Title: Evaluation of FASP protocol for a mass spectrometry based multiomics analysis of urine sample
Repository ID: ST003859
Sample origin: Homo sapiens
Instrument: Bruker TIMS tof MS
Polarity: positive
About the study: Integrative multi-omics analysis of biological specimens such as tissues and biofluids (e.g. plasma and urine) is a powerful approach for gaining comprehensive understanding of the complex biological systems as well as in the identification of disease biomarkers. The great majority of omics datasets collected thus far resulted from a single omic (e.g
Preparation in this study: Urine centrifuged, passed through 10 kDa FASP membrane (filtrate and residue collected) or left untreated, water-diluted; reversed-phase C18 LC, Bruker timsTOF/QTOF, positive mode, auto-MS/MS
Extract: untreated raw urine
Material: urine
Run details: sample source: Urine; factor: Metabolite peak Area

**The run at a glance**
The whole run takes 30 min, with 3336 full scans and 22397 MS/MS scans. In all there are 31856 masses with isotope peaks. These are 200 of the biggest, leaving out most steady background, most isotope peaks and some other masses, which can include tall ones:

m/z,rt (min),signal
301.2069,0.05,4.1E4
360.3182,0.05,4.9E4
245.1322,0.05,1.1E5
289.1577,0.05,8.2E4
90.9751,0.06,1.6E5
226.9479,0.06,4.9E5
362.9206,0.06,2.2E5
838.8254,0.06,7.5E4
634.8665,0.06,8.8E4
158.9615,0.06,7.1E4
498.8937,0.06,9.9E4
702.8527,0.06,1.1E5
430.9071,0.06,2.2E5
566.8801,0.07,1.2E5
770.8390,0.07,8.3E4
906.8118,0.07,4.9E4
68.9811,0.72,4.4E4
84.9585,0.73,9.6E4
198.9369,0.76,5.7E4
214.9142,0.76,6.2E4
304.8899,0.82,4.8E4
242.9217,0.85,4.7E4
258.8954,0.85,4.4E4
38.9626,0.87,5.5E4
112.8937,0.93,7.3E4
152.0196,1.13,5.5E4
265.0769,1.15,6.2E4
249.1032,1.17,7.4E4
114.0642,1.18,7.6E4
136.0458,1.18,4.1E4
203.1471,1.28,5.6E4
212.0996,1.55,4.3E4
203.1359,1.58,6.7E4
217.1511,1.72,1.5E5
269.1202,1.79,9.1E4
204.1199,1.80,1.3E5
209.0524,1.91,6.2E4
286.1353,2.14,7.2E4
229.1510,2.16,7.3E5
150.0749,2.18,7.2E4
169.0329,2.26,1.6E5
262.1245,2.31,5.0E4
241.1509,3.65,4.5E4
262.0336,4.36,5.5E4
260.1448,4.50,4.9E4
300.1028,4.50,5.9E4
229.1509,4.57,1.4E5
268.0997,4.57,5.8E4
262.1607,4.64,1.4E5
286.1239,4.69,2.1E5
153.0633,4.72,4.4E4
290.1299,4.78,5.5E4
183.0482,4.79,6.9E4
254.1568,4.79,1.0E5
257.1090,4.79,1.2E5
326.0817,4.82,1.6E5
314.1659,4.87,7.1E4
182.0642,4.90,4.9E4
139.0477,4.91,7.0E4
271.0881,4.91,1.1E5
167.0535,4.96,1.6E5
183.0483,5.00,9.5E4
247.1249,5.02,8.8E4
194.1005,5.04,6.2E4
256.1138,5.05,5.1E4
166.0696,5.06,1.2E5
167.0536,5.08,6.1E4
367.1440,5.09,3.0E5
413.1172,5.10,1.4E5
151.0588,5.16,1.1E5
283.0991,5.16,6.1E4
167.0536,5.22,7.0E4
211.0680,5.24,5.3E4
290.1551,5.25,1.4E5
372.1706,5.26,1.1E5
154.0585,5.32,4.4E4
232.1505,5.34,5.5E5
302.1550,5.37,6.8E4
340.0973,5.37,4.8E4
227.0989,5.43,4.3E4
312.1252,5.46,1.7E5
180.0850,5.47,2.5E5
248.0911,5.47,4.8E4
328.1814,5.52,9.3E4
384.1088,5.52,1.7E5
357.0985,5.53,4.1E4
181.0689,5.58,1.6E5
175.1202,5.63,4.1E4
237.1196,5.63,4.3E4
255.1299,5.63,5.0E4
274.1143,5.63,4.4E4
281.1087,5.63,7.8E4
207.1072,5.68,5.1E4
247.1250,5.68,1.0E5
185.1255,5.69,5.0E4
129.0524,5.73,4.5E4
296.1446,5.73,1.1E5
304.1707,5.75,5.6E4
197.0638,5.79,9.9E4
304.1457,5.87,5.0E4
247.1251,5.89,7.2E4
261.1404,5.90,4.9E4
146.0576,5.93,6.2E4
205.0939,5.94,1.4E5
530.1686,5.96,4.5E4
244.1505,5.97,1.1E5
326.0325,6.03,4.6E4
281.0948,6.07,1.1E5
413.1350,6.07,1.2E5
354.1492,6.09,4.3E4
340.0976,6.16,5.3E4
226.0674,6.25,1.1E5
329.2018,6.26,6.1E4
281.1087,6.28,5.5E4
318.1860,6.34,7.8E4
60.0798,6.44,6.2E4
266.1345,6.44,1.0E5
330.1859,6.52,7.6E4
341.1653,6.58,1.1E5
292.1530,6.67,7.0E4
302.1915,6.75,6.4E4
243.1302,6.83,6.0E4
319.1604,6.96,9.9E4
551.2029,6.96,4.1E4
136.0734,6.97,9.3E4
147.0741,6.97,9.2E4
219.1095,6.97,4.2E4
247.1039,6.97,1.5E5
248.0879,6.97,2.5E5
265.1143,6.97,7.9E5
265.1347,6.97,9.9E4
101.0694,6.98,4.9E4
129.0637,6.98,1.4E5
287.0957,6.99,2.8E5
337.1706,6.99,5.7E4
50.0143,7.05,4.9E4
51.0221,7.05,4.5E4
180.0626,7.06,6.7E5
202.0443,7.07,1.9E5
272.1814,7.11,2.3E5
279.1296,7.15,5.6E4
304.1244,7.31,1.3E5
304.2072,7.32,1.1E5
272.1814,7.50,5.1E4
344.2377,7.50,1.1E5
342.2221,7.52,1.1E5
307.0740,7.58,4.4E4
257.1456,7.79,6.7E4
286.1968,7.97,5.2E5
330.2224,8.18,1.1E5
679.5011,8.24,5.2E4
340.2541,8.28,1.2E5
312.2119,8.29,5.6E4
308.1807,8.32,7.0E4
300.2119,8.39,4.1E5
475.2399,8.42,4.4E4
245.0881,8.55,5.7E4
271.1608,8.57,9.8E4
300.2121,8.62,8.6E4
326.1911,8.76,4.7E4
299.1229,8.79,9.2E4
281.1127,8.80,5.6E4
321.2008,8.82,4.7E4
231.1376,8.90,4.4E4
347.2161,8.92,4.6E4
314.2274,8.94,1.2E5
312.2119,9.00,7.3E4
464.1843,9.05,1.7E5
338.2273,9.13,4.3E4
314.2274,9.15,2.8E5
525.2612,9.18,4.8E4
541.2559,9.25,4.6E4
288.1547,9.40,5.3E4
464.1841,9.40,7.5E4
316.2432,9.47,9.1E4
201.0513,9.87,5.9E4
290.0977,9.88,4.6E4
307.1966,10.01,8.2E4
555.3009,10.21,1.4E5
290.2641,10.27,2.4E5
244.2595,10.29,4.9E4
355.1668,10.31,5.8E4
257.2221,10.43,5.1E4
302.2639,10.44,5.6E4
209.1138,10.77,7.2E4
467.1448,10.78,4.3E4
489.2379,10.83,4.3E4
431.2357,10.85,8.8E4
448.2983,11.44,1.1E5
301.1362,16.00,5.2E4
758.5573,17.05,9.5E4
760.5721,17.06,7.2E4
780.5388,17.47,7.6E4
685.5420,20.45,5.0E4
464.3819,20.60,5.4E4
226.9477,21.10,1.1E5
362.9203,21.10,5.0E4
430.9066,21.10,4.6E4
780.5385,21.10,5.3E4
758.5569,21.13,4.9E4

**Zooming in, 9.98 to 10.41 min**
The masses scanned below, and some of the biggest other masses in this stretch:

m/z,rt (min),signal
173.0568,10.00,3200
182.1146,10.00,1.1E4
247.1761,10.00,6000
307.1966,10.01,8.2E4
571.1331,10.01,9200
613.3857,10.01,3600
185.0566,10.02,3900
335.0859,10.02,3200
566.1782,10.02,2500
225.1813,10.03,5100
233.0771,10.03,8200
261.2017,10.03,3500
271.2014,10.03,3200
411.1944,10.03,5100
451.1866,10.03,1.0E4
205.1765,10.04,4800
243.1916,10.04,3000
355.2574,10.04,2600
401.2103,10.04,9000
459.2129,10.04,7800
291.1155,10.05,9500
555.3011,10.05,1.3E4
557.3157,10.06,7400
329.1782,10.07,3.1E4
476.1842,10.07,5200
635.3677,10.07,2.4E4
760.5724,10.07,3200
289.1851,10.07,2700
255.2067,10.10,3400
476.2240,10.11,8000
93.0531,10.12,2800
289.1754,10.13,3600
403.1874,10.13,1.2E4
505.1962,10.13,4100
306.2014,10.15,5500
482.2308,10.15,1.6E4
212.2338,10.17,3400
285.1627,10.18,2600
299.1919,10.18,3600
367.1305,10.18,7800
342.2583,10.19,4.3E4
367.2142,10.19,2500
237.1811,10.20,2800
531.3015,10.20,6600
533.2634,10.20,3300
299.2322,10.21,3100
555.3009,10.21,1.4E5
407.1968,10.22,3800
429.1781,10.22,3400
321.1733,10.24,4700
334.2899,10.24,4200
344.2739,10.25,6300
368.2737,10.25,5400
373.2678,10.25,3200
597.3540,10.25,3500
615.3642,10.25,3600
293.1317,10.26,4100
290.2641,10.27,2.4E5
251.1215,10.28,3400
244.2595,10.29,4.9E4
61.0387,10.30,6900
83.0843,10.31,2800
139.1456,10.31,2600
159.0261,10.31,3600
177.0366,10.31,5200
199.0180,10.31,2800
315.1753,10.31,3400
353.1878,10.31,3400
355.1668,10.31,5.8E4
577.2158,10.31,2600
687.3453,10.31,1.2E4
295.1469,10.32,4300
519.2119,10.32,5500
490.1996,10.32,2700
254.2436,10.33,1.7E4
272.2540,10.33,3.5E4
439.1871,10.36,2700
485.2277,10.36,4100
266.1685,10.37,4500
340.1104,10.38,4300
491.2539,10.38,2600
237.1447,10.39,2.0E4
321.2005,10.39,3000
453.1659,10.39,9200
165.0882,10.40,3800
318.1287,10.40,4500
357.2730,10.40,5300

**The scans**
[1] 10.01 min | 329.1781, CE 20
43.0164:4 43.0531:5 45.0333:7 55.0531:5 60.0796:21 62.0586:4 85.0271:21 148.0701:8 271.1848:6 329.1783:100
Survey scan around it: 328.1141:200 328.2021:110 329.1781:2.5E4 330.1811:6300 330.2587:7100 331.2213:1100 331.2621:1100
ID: By mass alone: 62.0586 C2H8NO+, 60.0796 C3H10N+, 55.0531 C4H7+, 45.0333 C2H5O+, 43.0531 C3H7+, 43.0164 C2H3O+.

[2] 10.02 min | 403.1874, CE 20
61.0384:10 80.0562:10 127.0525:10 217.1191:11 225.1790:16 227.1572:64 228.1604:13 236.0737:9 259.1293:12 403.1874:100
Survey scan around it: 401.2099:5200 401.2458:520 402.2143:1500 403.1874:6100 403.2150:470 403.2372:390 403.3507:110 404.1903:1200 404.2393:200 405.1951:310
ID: Neutral losses: C6H8O6 to 227.1572.

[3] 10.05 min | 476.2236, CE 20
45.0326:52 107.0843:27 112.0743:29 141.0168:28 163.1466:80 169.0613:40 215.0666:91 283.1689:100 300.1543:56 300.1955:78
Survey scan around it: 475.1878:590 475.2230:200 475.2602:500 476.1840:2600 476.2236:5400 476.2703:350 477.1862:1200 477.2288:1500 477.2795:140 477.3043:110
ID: Neutral losses: C6H8O6 to 300.1955. By mass alone: 45.0326 C2H5O+.

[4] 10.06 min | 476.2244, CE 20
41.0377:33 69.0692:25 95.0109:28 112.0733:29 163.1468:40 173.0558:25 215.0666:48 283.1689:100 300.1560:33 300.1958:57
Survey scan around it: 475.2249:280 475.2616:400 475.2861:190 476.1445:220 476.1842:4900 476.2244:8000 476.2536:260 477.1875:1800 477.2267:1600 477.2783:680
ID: Neutral losses: C6H8O6 to 300.1958. By mass alone: 69.0692 C5H9+, 41.0377 C3H5+.

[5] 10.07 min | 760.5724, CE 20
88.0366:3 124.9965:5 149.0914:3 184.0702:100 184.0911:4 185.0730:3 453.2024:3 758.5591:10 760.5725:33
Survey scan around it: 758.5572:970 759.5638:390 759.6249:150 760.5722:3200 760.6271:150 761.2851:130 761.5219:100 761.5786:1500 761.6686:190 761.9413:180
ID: Tentatively the lipid PC 34:2 (C42H80NO8P, [M+H]+). The selected precursor is its M+2 isotope peak.

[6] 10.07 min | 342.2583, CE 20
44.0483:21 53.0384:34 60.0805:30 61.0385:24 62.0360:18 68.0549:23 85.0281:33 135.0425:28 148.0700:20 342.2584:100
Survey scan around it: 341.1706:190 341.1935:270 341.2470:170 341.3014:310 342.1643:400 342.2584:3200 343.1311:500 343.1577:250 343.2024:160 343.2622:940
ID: Ion formula probably C19H36NO4+. A better scan would help confirm this.

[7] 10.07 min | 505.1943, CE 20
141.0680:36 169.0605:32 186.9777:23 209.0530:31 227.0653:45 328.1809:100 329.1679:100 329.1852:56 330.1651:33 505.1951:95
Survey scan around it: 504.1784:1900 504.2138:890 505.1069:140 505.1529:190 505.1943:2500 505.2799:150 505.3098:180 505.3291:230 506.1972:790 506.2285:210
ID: Neutral losses: C6H8O6 to 329.1679.

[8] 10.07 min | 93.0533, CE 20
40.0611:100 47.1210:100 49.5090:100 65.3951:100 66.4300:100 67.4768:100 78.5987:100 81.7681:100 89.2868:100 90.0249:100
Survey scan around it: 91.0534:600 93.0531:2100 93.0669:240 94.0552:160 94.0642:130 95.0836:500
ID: Ion formula probably C3H9O3+. A better scan would help confirm this. Much of the strong signal is not assigned to this ion.

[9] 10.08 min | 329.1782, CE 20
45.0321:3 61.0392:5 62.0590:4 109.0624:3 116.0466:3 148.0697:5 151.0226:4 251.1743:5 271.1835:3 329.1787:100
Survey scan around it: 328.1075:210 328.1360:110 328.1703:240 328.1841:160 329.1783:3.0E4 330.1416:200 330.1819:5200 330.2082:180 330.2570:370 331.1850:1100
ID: By mass alone: 62.0590 C2H8NO+, 45.0321 C2H5O+.

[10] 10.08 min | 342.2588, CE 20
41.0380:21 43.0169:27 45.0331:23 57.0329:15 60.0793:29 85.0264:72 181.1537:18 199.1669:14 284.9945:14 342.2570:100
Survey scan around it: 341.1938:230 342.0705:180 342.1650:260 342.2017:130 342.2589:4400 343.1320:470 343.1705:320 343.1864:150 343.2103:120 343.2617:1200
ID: By mass alone: 60.0793 C3H10N+, 57.0329 C3H5O+, 45.0331 C2H5O+, 43.0169 C2H3O+, 41.0380 C3H5+. Candidate ion formulas, none certain: C19H36NO4+ 0.28.

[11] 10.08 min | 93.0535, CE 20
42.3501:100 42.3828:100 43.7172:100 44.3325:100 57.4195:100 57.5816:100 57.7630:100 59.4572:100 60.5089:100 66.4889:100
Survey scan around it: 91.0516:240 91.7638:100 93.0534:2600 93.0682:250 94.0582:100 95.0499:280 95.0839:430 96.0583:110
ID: Ion formula probably C3H9O3+. A better scan would help confirm this. Much of the strong signal is not assigned to this ion.

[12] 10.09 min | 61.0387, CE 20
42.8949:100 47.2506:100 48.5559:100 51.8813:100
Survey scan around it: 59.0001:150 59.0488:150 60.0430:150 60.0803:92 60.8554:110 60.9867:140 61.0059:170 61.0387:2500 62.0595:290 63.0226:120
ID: Ion formula probably CH5N2O+. A better scan would help confirm this. Much of the strong signal is not assigned to this ion.

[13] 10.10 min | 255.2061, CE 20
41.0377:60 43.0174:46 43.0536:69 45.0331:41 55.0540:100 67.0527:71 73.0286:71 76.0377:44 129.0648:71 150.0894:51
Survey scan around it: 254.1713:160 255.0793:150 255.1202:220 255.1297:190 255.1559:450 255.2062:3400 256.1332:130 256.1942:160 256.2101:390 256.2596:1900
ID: By mass alone: 76.0377 C2H6NO2+, 73.0286 C3H5O2+, 55.0540 C4H7+, 45.0331 C2H5O+, 43.0536 C3H7+, 43.0174 C2H3O+, 41.0377 C3H5+. Candidate ion formulas, none certain: C14H27N2O2+ 0.37.

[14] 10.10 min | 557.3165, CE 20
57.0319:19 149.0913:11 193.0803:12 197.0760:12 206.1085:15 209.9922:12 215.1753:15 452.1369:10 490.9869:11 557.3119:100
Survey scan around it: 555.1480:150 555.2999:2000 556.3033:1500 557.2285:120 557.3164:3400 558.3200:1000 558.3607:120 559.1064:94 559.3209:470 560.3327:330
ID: By mass alone: 57.0319 C3H5O+.

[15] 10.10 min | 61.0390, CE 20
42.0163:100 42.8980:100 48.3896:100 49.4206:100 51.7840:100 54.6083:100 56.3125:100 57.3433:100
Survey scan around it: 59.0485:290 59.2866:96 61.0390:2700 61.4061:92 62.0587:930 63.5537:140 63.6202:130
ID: Ion formula probably CH5N2O+. A better scan would help confirm this. Much of the strong signal is not assigned to this ion.

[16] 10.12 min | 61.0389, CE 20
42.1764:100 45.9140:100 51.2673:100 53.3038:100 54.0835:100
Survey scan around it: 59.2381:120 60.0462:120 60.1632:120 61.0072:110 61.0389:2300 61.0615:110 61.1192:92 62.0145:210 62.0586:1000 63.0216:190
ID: Ion formula probably CH5N2O+. A better scan would help confirm this. Much of the strong signal is not assigned to this ion.

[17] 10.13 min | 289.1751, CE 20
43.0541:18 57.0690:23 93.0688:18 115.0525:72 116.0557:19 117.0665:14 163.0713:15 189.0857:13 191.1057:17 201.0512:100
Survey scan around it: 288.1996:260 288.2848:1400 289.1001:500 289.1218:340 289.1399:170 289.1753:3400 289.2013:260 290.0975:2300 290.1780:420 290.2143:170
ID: Ion formula probably C18H25O3+. A better scan would help confirm this. Much of the strong signal is not assigned to this ion.

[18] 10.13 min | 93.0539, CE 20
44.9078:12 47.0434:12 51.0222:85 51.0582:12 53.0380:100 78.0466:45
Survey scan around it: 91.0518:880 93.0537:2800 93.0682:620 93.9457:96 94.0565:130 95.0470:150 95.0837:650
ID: Ion formula probably C3H9O3+. Much of the strong signal is not assigned to this ion.

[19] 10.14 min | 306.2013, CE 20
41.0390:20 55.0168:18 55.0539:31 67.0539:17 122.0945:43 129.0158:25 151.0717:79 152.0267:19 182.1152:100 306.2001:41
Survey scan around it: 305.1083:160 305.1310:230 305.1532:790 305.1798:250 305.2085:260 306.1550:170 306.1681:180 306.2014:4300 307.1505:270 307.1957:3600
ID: Ion formula probably C18H28NO3+. A better scan would help confirm this.
Peak formulas, by exact mass: 41.0390 C3H5+; 55.0168 C3H3O+; 55.0539 C4H7+; 67.0539 C5H7+; 122.0945 C8H12N+; 182.1152 C10H16NO2+

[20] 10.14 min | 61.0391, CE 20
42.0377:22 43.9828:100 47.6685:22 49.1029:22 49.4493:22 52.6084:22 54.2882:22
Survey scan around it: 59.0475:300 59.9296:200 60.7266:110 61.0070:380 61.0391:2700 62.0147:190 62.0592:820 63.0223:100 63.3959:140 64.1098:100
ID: Ion formula probably CH5N2O+. Much of the strong signal is not assigned to this ion.

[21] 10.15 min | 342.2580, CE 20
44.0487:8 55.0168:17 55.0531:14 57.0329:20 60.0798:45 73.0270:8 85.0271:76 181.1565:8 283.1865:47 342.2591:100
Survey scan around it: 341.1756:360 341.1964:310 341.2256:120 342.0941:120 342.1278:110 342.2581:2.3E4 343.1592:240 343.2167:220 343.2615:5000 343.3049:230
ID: Composition C19H36NO4+; not identified further. Likely class: Fatty Acyls.
Peak formulas, by exact mass: 44.0487 C2H6N+; 55.0168 C3H3O+; 55.0531 C4H7+; 57.0329 C3H5O+; 60.0798 C3H10N+; 73.0270 C3H5O2+; 85.0271 C4H5O2+; 181.1565 C12H21O+; 283.1865 C16H27O4+; 342.2591 precursor

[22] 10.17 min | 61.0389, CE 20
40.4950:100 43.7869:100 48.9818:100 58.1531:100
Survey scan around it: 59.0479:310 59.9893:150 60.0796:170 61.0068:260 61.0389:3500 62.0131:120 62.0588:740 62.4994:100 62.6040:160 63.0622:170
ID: Ion formula probably CH5N2O+. A better scan would help confirm this.

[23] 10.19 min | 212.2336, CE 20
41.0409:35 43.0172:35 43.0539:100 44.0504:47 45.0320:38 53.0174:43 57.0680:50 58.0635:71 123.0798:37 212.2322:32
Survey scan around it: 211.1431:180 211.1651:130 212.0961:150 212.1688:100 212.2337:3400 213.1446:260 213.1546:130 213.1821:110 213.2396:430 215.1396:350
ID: Composition C14H30N+; not identified further. A better scan would help confirm this.

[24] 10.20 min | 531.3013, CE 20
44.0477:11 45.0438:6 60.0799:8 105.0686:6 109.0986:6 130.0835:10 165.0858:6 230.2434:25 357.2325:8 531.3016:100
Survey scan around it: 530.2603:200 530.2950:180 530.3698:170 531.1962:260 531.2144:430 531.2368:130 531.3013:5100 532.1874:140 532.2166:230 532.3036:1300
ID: By mass alone: 60.0799 C3H10N+, 44.0477 C2H6N+.

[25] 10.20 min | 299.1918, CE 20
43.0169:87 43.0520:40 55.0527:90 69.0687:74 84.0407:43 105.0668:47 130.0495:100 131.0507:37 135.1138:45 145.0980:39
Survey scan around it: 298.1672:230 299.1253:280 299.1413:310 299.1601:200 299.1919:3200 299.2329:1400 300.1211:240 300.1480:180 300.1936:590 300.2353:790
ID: Ion formula probably C15H27N2O4+. A better scan would help confirm this.
Peak formulas, by exact mass: 43.0169 C2H3O+; 55.0527 C4H7+; 69.0687 C5H9+; 105.0668 C3H9N2O2+; 130.0495 C5H8NO3+; 135.1138 C5H15N2O2+; 145.0980 C6H13N2O2+

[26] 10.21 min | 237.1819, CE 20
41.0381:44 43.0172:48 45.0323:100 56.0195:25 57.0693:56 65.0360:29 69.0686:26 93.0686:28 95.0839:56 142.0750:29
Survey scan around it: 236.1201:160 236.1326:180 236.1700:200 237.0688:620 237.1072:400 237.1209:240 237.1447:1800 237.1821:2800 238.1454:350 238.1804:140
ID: Ion formula probably C15H25O2+. A better scan would help confirm this. The spectrum may be mixed.
Peak formulas, by exact mass: 41.0381 C3H5+; 43.0172 C2H3O+; 45.0323 C2H5O+; 57.0693 C4H9+; 69.0686 C5H9+; 93.0686 C7H9+; 95.0839 C7H11+
Candidates for C15H24O2 [M+H]+, with the chance of each: 0.05 Geranyl tiglate, CC=C(C)C(=O)OCC=C(C)CCC=C(C)C; 0.03 CC(C)(C1CCC2OC2C1)C1CCC2OC2C1; 0.03 Epilubimin, C=C(C)C1CCC2(C1)C(C)CC(O)CC2C=O; 0.89 none of these

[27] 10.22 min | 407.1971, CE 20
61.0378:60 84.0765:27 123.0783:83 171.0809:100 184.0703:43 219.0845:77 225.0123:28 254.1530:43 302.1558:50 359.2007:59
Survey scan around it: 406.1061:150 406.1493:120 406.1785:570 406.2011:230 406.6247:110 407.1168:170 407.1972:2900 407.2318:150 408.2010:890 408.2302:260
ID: No confident match or formula.

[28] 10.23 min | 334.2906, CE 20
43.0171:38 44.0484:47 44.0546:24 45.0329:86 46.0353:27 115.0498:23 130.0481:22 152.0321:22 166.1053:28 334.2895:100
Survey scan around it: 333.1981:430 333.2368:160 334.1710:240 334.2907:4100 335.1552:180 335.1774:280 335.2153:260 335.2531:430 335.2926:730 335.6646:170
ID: By mass alone: 45.0329 C2H5O+, 44.0484 C2H6N+, 43.0171 C2H3O+. Candidate ion formulas, none certain: C18H40NO4+ 0.21.

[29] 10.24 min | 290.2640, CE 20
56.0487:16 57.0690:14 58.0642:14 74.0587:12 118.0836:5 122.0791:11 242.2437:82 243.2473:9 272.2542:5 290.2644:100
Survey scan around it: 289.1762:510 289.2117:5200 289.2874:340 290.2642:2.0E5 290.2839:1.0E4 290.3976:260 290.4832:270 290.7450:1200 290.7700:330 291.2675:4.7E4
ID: Ion C16H36NO3+, likely [M+H]+ of C16H35NO3; structure open. Likely class: Organonitrogen compounds.
Peak formulas, by exact mass: 56.0487 C3H6N+; 57.0690 C4H9+; 58.0642 C3H8N+; 74.0587 C3H8NO+; 122.0791 C4H12NO3+; 242.2437 C15H32NO+; 272.2542 C16H34NO2+; 290.2644 precursor
Candidates for C16H35NO3 [M+H]+, with the chance of each: 0.49 N,N-bis(2-hydroxyethyl)dodecan-1-amine oxide, CCCCCCCCCCCC[N+]([O-])(CCO)CCO; 0.51 none of these

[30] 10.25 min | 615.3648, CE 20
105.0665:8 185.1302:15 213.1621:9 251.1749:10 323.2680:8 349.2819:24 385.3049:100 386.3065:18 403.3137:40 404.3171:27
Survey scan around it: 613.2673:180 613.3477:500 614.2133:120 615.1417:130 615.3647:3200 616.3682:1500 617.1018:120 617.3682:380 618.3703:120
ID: Ion C32H55O11+, likely [M+H]+ of C32H54O11; structure open. A better scan would help confirm this.
Peak formulas, by exact mass: 185.1302 C14H17+; 213.1621 C16H21+; 323.2680 C24H35+; 385.3049 C26H41O2+

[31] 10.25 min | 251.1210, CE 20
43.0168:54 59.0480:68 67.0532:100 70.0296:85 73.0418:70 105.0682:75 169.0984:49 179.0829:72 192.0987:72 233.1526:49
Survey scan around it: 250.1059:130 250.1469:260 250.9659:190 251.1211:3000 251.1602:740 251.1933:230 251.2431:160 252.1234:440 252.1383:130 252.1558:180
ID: By mass alone: 70.0296 C3H4NO+, 59.0480 C3H7O+, 43.0168 C2H3O+. Candidate ion formulas, none certain: C9H19N2O6+ 0.10.

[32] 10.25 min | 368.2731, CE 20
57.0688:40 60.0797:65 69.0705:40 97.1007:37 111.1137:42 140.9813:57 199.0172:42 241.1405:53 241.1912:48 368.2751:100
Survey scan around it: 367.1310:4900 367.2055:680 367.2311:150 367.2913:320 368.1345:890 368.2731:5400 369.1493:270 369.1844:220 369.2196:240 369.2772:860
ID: Ion formula probably C21H38NO4+. A better scan would help confirm this.
Peak formulas, by exact mass: 57.0688 C4H9+; 60.0797 C3H10N+; 69.0705 C5H9+; 97.1007 C7H13+; 241.1405 C13H21O4+; 241.1912 C18H25+; 368.2751 precursor

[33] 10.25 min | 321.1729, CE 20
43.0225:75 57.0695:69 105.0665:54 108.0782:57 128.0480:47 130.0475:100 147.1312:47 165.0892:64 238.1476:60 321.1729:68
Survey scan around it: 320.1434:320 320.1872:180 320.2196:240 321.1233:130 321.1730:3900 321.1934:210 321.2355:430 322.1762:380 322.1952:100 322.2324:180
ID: By mass alone: 57.0695 C4H9+.

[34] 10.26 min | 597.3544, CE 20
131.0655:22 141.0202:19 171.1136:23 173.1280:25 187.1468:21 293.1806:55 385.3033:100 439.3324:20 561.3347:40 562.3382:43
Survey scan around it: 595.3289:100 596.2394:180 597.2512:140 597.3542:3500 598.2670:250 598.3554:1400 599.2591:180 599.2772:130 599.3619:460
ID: Ion formula probably C32H53O10+. A better scan would help confirm this.

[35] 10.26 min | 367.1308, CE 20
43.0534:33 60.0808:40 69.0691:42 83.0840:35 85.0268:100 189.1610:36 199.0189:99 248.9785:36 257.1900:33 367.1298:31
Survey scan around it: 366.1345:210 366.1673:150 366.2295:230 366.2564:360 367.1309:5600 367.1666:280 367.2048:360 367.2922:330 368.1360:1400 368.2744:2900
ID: By mass alone: 83.0840 C6H11+, 69.0691 C5H9+, 60.0808 C3H10N+, 43.0534 C3H7+.

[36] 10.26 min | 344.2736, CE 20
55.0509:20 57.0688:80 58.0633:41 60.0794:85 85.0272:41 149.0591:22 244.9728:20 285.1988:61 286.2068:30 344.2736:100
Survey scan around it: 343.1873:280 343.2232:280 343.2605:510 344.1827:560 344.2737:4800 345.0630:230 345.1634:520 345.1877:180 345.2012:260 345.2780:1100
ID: Composition C19H38NO4+; not identified further. A better scan would help confirm this.
Peak formulas, by exact mass: 57.0688 C4H9+; 58.0633 C3H8N+; 60.0794 C3H10N+; 85.0272 C4H5O2+; 149.0591 C9H9O2+

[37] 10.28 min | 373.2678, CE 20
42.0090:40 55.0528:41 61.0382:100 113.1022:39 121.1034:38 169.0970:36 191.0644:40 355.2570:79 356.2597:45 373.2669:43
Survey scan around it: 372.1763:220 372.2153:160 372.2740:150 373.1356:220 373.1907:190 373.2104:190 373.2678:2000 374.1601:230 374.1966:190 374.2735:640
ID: Ion formula probably C24H37O3+. A better scan would help confirm this. Much of the strong signal is not assigned to this ion.

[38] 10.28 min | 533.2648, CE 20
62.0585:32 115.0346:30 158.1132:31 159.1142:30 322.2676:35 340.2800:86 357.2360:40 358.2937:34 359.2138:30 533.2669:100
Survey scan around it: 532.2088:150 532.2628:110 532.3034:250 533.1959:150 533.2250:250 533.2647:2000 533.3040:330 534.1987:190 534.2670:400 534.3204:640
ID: Neutral losses: C6H8O6 to 357.2360. By mass alone: 62.0585 C2H8NO+.

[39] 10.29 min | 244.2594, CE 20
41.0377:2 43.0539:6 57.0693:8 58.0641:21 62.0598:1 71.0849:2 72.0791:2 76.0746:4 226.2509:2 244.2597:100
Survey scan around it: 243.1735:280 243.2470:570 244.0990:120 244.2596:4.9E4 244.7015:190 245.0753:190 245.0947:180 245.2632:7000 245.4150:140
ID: Composition C15H34NO+; not identified further. A better scan would help confirm this.
Peak formulas, by exact mass: 41.0377 C3H5+; 43.0539 C3H7+; 57.0693 C4H9+; 58.0641 C3H8N+; 62.0598 C2H8NO+; 71.0849 C5H11+; 72.0791 C4H10N+; 76.0746 C3H10NO+; 226.2509 C15H32N+; 244.2597 precursor
Candidates, with the chance of each: 0.06 dodecyl-(hydroxymethyl)-dimethylazanium, CCCCCCCCCCCC[N+](C)(C)CO as [M]+; 0.05 2-[dodecyl(methyl)amino]ethanol, CCCCCCCCCCCCN(C)CCO as [M+H]+; 0.03 laurixamine, CCCCCCCCCCCCOCCCN as [M+H]+; 0.86 none of these

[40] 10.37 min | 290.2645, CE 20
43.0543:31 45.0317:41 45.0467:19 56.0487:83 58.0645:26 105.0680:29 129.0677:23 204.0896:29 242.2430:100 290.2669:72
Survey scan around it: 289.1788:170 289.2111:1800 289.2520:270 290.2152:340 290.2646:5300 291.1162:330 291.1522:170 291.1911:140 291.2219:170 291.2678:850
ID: Composition C16H36NO3+; not identified further. A better scan would help confirm this. Much of the strong signal is not assigned to this ion.

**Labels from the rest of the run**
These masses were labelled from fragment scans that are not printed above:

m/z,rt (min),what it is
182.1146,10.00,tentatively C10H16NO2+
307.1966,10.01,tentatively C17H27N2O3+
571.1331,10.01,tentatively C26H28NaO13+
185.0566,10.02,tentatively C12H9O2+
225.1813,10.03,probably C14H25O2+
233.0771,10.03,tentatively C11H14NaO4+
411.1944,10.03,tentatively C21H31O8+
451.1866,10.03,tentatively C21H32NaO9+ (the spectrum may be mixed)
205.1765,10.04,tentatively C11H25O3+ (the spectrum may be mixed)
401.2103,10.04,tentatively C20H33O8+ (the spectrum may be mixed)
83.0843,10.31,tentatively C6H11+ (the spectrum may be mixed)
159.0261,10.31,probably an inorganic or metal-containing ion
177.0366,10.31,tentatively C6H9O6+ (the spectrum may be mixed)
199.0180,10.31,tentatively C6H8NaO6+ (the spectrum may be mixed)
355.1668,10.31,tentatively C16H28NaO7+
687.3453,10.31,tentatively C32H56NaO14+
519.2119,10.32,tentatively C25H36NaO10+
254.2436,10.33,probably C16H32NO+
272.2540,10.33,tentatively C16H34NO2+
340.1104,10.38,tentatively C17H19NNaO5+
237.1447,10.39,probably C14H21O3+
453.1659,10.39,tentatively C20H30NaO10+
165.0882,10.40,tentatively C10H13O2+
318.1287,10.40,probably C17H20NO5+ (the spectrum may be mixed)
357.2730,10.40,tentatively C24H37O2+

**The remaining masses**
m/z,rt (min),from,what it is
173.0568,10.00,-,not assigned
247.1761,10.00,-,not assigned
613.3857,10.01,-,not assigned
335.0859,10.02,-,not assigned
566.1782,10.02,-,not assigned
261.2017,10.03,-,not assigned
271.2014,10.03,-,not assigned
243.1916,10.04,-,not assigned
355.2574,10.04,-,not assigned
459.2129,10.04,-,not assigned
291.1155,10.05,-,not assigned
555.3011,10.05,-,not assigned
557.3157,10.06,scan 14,not assigned
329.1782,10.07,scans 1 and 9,not assigned
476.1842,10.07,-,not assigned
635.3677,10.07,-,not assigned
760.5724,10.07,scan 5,perhaps an isotope peak of C42H81NO8P+
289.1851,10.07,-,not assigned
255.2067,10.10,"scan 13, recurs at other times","not assigned (perhaps background, or a peak's tail)"
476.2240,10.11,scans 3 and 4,not assigned
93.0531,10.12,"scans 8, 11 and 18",tentatively C3H9O3+ (the spectrum may be mixed)
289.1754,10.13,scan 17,tentatively C18H25O3+ (the spectrum may be mixed)
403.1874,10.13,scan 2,not assigned
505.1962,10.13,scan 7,not assigned
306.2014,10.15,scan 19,tentatively C18H28NO3+
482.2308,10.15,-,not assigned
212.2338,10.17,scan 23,probably C14H30N+
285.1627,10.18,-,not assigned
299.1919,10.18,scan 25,tentatively C15H27N2O4+
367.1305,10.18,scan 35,not assigned
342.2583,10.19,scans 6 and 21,tentatively C19H36NO4+
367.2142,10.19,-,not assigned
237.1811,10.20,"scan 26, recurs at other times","tentatively C15H25O2+ (the spectrum may be mixed) (perhaps background, or a peak's tail)"
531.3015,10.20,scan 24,not assigned
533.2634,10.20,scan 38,not assigned
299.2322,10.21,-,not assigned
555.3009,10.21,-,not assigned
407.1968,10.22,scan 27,not assigned
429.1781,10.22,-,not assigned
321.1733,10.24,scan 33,not assigned
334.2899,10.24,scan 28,not assigned
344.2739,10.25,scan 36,probably C19H38NO4+
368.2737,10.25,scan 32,tentatively C21H38NO4+
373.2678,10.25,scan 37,tentatively C24H37O3+ (the spectrum may be mixed)
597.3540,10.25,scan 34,tentatively C32H53O10+
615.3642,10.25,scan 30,probably C32H54O11 [M+H]+
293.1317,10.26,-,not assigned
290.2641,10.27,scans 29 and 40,probably C16H35NO3 [M+H]+
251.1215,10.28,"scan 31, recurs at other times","not assigned (perhaps background, or a peak's tail)"
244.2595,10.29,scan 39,probably C15H34NO+
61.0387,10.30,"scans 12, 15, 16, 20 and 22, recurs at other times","tentatively CH5N2O+ (the spectrum may be mixed) (perhaps background, or a peak's tail)"
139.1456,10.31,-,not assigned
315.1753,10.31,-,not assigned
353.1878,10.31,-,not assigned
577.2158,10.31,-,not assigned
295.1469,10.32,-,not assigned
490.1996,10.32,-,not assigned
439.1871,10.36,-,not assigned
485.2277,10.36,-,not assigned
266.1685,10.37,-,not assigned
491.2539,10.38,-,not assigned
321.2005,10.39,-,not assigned